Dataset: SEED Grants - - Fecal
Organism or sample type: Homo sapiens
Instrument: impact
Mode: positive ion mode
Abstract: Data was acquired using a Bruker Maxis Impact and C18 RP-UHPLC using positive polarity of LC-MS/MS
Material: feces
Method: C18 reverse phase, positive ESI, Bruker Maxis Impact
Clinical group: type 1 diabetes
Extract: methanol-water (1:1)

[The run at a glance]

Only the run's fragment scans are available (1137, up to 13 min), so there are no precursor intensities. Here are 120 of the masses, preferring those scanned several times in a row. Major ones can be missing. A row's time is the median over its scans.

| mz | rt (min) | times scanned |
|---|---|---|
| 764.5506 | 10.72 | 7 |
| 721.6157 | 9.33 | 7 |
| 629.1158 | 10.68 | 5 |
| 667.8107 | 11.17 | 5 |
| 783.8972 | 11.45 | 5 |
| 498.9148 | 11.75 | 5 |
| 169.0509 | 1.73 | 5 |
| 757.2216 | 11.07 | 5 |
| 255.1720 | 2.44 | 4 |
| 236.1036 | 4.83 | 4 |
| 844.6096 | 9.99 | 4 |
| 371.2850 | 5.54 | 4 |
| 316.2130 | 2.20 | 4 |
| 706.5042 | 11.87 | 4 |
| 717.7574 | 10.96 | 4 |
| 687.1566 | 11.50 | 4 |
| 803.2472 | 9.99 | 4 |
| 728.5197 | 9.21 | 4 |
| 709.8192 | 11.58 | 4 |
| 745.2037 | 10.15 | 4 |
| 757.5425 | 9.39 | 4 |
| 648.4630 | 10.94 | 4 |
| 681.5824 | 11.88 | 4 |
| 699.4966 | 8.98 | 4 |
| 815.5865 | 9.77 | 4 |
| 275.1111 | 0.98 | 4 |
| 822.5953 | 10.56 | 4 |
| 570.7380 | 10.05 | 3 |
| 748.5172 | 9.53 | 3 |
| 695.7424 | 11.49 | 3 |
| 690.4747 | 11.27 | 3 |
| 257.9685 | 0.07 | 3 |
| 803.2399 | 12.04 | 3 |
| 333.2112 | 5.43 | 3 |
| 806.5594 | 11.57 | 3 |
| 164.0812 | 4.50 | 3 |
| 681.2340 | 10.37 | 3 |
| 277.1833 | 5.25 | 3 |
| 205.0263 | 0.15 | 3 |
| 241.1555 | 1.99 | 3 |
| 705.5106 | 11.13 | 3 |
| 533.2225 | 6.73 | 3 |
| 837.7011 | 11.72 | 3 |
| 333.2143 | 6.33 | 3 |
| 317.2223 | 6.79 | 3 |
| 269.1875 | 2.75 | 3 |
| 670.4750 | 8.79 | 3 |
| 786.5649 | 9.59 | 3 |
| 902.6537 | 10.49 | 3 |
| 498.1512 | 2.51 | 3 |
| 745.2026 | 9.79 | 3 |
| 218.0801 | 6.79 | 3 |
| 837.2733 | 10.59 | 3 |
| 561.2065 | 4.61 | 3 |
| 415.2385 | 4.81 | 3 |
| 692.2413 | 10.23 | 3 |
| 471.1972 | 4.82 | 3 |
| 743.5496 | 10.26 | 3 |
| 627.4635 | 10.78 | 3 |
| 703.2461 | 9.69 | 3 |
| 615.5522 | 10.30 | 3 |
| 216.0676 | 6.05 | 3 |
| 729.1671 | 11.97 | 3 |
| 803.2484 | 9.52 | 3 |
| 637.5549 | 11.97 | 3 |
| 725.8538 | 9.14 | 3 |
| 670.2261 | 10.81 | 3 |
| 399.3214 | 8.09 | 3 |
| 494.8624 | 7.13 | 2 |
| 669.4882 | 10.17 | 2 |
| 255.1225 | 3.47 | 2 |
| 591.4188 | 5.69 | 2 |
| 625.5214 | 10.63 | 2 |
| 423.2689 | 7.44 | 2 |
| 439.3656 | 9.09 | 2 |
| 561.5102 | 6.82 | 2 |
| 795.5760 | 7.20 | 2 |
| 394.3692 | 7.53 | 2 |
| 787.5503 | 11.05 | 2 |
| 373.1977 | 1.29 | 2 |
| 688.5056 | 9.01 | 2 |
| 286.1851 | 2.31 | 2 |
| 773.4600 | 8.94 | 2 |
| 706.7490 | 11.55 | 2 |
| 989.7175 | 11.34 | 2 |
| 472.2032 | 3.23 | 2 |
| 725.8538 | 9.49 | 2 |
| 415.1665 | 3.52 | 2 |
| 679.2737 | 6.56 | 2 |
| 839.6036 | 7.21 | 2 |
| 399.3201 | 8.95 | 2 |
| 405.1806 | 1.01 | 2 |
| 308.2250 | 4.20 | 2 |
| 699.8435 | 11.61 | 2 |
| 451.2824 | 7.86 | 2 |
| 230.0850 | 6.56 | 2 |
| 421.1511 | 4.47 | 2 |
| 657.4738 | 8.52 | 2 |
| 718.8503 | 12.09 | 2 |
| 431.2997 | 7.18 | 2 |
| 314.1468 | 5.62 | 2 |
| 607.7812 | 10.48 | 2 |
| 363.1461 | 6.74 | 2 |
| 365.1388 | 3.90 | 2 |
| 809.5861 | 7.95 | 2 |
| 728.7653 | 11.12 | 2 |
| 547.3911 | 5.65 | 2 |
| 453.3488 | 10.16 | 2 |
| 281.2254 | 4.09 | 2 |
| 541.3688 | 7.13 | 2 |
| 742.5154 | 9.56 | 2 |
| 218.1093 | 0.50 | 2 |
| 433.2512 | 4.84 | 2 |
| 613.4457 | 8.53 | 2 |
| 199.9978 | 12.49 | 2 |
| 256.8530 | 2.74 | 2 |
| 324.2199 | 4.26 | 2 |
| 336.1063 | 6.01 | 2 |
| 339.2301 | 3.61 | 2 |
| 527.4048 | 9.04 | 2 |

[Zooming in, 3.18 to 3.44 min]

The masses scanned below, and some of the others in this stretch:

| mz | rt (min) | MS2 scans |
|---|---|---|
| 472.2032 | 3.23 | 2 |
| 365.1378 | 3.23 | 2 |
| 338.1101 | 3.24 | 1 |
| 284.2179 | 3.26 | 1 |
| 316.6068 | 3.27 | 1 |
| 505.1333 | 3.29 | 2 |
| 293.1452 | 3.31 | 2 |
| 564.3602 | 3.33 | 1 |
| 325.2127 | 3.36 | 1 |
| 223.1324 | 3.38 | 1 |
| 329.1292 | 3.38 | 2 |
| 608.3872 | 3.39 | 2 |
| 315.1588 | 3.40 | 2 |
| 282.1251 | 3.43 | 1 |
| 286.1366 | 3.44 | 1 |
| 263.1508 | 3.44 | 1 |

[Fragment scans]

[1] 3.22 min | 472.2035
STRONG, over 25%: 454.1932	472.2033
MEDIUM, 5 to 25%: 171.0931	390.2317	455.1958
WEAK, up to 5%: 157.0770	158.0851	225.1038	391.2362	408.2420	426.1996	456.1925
Tentative formulas, best first: C22H36NO6P2+, score 0.15. Precursor loses H2O to 454.1932.

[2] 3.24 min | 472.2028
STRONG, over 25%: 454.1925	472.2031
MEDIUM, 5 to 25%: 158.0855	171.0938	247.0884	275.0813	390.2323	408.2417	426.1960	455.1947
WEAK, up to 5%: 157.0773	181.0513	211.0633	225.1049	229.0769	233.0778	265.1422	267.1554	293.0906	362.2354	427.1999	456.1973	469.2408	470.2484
Tentative formulas, best first: C22H36NO6P2+, score 0.30. Precursor loses H2O to 454.1925, CH2O2 to 426.1960.

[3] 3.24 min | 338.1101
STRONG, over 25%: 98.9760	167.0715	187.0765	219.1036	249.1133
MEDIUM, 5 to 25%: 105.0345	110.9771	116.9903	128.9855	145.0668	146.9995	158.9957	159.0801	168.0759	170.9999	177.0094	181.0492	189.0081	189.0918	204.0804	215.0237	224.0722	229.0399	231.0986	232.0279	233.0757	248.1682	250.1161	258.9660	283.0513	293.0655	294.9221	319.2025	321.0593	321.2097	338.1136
Likely calcium adduct ion: CaC12H26O6S+. Confidence 0.54.

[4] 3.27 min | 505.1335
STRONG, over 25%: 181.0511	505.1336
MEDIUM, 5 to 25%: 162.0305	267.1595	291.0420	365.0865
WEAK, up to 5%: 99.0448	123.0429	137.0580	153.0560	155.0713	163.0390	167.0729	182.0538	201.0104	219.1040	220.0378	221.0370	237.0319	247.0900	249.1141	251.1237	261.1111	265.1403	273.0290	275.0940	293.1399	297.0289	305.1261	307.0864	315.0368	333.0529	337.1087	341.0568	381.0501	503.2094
Ion formula probably C22H26NaO12+. Confidence 0.72.
Annotated peaks: 505.1336 = precursor; 381.0501 = C16H13O11+; 315.0368 = C12H11O10+; 307.0864 = C8H19O12+; 251.1237 = C12H20NaO4+; 249.1141 = C14H17O4+; 181.0511 = C9H9O4+; 155.0713 = C8H11O3+
Candidates for C22H26O12 [M+Na]+, with the chance of each: 4-Hydroxy-2-methoxyphenol 1-O-(6-O-syringoyl)glucoside, COc1cc(O)ccc1OC1OC(COC(=O)c2cc(OC)c(O)c(OC)c2)C(O)C(O)C1O 0.11; COc1cc(OC2OC(COC(=O)c3cc(OC)c(O)c(OC)c3)C(O)C(O)C2O)ccc1O 0.10; other 0.79

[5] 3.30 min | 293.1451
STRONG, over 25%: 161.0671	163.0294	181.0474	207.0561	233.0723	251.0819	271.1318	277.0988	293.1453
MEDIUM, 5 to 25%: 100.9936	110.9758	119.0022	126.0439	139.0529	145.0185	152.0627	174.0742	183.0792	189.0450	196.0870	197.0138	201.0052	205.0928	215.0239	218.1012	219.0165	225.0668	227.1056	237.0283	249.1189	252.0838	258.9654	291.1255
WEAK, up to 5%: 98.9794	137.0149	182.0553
Likely calcium adduct ion: CaC10H27N3O2S+. Confidence 0.58.

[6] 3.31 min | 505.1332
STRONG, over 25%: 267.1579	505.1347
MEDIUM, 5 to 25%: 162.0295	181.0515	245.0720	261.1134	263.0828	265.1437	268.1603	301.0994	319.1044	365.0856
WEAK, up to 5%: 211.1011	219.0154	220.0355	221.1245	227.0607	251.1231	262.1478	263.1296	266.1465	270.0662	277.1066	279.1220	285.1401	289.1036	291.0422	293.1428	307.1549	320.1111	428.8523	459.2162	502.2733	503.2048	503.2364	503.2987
Ion formula probably C22H26NaO12+. A better scan would help confirm this. Confidence 0.71.
Annotated peaks: 505.1347 = precursor; 289.1036 = C14H18NaO5+; 263.1296 = C15H19O4+; 251.1231 = C12H20NaO4+; 219.0154 = C7H7O8+; 181.0515 = C9H9O4+
Candidates for C22H26O12 [M+Na]+, with the chance of each: 4-Hydroxy-2-methoxyphenol 1-O-(6-O-syringoyl)glucoside, COc1cc(O)ccc1OC1OC(COC(=O)c2cc(OC)c(O)c(OC)c2)C(O)C(O)C1O 0.07; COc1cc(OC2OC(COC(=O)c3cc(OC)c(O)c(OC)c3)C(O)C(O)C2O)ccc1O 0.06; other 0.87

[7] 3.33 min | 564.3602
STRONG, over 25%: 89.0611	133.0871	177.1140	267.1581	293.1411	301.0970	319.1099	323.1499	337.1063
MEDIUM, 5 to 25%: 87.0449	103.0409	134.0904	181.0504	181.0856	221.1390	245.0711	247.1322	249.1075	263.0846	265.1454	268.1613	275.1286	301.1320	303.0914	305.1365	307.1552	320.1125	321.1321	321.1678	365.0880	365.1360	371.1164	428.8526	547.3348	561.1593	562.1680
Composition C24H54NO13+; not identified further. Confidence 1.00. Likely class: Organooxygen compounds.
Annotated peaks: 547.3348 = C24H51O13+ loss of NH3; 307.1552 = C17H23O5+; 303.0914 = C9H19O11+; 293.1411 = C16H21O5+; 275.1286 = C16H19O4+; 267.1581 = C15H23O4+; 265.1454 = C15H21O4+; 247.1322 = C15H19O3+; 221.1390 = C10H21O5+; 181.0856 = C10H13O3+; 181.0504 = C9H9O4+; 177.1140 = C8H17O4+; 133.0871 = C6H13O3+; 103.0409 = C4H7O3+; 89.0611 = C4H9O2+; 87.0449 = C4H7O2+

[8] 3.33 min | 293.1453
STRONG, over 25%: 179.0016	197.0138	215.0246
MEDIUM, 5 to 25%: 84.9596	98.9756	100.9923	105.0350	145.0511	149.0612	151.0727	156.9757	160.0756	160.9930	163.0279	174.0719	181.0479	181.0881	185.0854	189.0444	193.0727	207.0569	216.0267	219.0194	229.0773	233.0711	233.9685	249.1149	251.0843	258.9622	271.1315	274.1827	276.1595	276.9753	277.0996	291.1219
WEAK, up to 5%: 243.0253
Reads as metal adduct ion. Confidence 0.63.

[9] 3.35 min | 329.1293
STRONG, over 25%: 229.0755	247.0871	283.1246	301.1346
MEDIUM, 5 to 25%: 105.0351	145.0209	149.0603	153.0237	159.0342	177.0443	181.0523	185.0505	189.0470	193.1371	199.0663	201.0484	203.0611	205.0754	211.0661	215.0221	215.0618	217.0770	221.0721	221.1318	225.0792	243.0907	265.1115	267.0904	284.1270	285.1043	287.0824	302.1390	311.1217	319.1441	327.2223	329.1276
Tentative formulas, best first: C18H18FN2O3+, score 0.74; C13H21N4O4S+, score 0.12. Top candidate: [M+H]+ of C18H17FN2O3. Under C18H18FN2O3+: peaks explained: 311.1217 C18H16FN2O2+, 301.1346 C17H18FN2O2+, 287.0824 C15H12FN2O3+, 285.1043 C16H14FN2O2+, 283.1246 C17H16FN2O+, 211.0661 C13H8FN2+, 203.0611 C11H8FN2O+, 201.0484 C11H6FN2O+, 199.0663 C12H8FN2+, 189.0470 C10H6FN2O+, 185.0505 C11H6FN2+, 159.0342 C9H4FN2+. Precursor loses CO to 301.1346, C3H6 to 287.0824, CH2O2 to 283.1246, CH2O2 + H2O to 265.1115.

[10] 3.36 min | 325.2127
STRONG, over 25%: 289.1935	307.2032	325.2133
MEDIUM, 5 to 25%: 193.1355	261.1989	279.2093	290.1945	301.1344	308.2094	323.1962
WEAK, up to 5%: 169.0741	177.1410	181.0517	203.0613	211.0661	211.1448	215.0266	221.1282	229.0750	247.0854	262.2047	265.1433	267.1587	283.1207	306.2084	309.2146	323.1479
Ion C17H29N2O4+, likely [M+H]+ of C17H28N2O4; structure open. Confidence 0.92.
Annotated peaks: 325.2133 = precursor; 307.2032 = C17H27N2O3+ loss of H2O; 289.1935 = C17H25N2O2+ loss of 2 H2O; 279.2093 = C16H27N2O2+ loss of CH2O2; 265.1433 = C15H21O4+ loss of C2H8N2; 261.1989 = C16H25N2O+ loss of CH2O2 + H2O; 211.1448 = C11H19N2O2+; 193.1355 = C11H17N2O+

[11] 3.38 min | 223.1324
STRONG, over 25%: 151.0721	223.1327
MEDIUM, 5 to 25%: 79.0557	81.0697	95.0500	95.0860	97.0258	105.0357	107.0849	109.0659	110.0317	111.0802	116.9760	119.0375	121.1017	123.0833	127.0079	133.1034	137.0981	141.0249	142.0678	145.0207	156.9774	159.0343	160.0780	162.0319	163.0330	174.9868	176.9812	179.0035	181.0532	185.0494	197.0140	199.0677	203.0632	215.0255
Ion formula probably C13H19O3+. A better scan would help confirm this. Some main peaks are unassigned, so the spectrum may be mixed.

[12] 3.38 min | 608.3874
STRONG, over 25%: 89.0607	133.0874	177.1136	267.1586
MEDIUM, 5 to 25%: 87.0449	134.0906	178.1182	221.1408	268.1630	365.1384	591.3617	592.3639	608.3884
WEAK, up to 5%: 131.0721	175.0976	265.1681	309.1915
[M+NH4]+ of C26H54O14. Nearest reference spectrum HO-PEG13-OH, OCCOCCOCCOCCOCCOCCOCCOCCOCCOCCOCCOCCOCCO; the fit is partial, so an isomer is as likely.
Annotated peaks: 608.3884 = precursor; 309.1915 = C14H29O7+; 221.1408 = C10H21O5+; 177.1136 = C8H17O4+; 133.0874 = C6H13O3+; 89.0607 = C4H9O2+; 87.0449 = C4H7O2+

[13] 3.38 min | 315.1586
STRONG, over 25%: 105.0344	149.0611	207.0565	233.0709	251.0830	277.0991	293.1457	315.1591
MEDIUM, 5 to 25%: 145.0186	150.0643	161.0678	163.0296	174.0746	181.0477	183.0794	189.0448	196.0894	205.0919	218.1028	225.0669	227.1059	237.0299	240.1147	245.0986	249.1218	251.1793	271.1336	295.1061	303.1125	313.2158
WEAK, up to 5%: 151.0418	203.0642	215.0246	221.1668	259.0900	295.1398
Ion formula probably C19H23O4+. Some main peaks are unassigned, so the spectrum may be mixed.

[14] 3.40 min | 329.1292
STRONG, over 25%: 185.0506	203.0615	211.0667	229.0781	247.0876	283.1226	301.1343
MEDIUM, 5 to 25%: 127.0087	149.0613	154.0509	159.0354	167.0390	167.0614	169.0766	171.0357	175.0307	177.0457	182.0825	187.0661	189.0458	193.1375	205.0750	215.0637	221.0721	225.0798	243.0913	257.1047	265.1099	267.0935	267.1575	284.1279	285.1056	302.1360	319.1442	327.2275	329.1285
Formula C18H17FN2O3 ([M+H]+), rings plus double bonds: 11. No structure assigned.
Annotated peaks: 329.1285 = precursor; 301.1343 = C17H18FN2O2+ loss of CO; 285.1056 = C16H14FN2O2+ loss of C2H4O; 283.1226 = C17H16FN2O+ loss of CH2O2; 267.0935 = C16H12FN2O+ loss of C2H6O2; 215.0637 = C12H8FN2O+; 211.0667 = C13H8FN2+; 205.0750 = C14H9N2+; 203.0615 = C11H8FN2O+; 189.0458 = C10H6FN2O+; 187.0661 = C11H8FN2+; 185.0506 = C11H6FN2+; 182.0825 = C9H12NO3+; 159.0354 = C9H4FN2+; 154.0509 = C7H8NO3+

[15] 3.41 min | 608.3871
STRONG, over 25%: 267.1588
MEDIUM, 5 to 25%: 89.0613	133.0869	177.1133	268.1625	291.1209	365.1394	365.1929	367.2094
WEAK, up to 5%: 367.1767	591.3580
Tentatively HO-PEG13-OH, OCCOCCOCCOCCOCCOCCOCCOCCOCCOCCOCCOCCOCCO (C26H54O14, [M+NH4]+). Confidence 0.68.
Annotated peaks: 591.3580 = C26H55O14+ loss of NH3; 267.1588 = C15H23O4+; 177.1133 = C8H17O4+; 133.0869 = C6H13O3+; 89.0613 = C4H9O2+
Candidates for C26H54O14 [M+NH4]+, with the chance of each: HO-PEG13-OH, OCCOCCOCCOCCOCCOCCOCCOCCOCCOCCOCCOCCOCCO 0.68; other 0.32

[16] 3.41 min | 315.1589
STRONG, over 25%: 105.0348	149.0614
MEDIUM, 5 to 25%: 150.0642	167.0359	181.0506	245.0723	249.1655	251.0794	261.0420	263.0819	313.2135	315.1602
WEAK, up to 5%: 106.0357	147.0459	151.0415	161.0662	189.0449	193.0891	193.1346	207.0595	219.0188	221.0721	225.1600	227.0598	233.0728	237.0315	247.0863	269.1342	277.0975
Ion formula probably C19H23O4+. Confidence 0.56.
Annotated peaks: 315.1602 = precursor; 181.0506 = C9H9O4+; 167.0359 = C8H7O4+; 149.0614 = C9H9O2+; 105.0348 = C7H5O+

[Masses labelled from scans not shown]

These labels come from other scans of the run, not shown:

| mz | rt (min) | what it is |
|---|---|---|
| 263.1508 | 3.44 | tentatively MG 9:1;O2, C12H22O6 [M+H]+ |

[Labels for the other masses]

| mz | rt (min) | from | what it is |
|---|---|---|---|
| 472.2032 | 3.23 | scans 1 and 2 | unknown |
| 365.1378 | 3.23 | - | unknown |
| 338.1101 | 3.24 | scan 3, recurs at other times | probably a calcium adduct ion (perhaps background, or a peak's tail) |
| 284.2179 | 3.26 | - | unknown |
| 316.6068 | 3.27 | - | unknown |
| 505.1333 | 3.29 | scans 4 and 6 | tentatively C22H26NaO12+ |
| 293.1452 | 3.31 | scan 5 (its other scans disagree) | probably a calcium adduct ion |
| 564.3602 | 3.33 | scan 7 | C24H54NO13+ |
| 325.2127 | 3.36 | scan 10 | probably C17H28N2O4 [M+H]+ |
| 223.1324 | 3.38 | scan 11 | tentatively C13H19O3+ (the spectrum may be mixed) |
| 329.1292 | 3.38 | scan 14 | probably C18H17FN2O3 [M+H]+ |
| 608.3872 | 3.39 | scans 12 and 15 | tentatively HO-PEG13-OH or an isomer, C26H54O14 [M+NH4]+, usually a lab contaminant |
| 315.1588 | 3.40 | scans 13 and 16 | tentatively C19H23O4+ (the spectrum may be mixed) |
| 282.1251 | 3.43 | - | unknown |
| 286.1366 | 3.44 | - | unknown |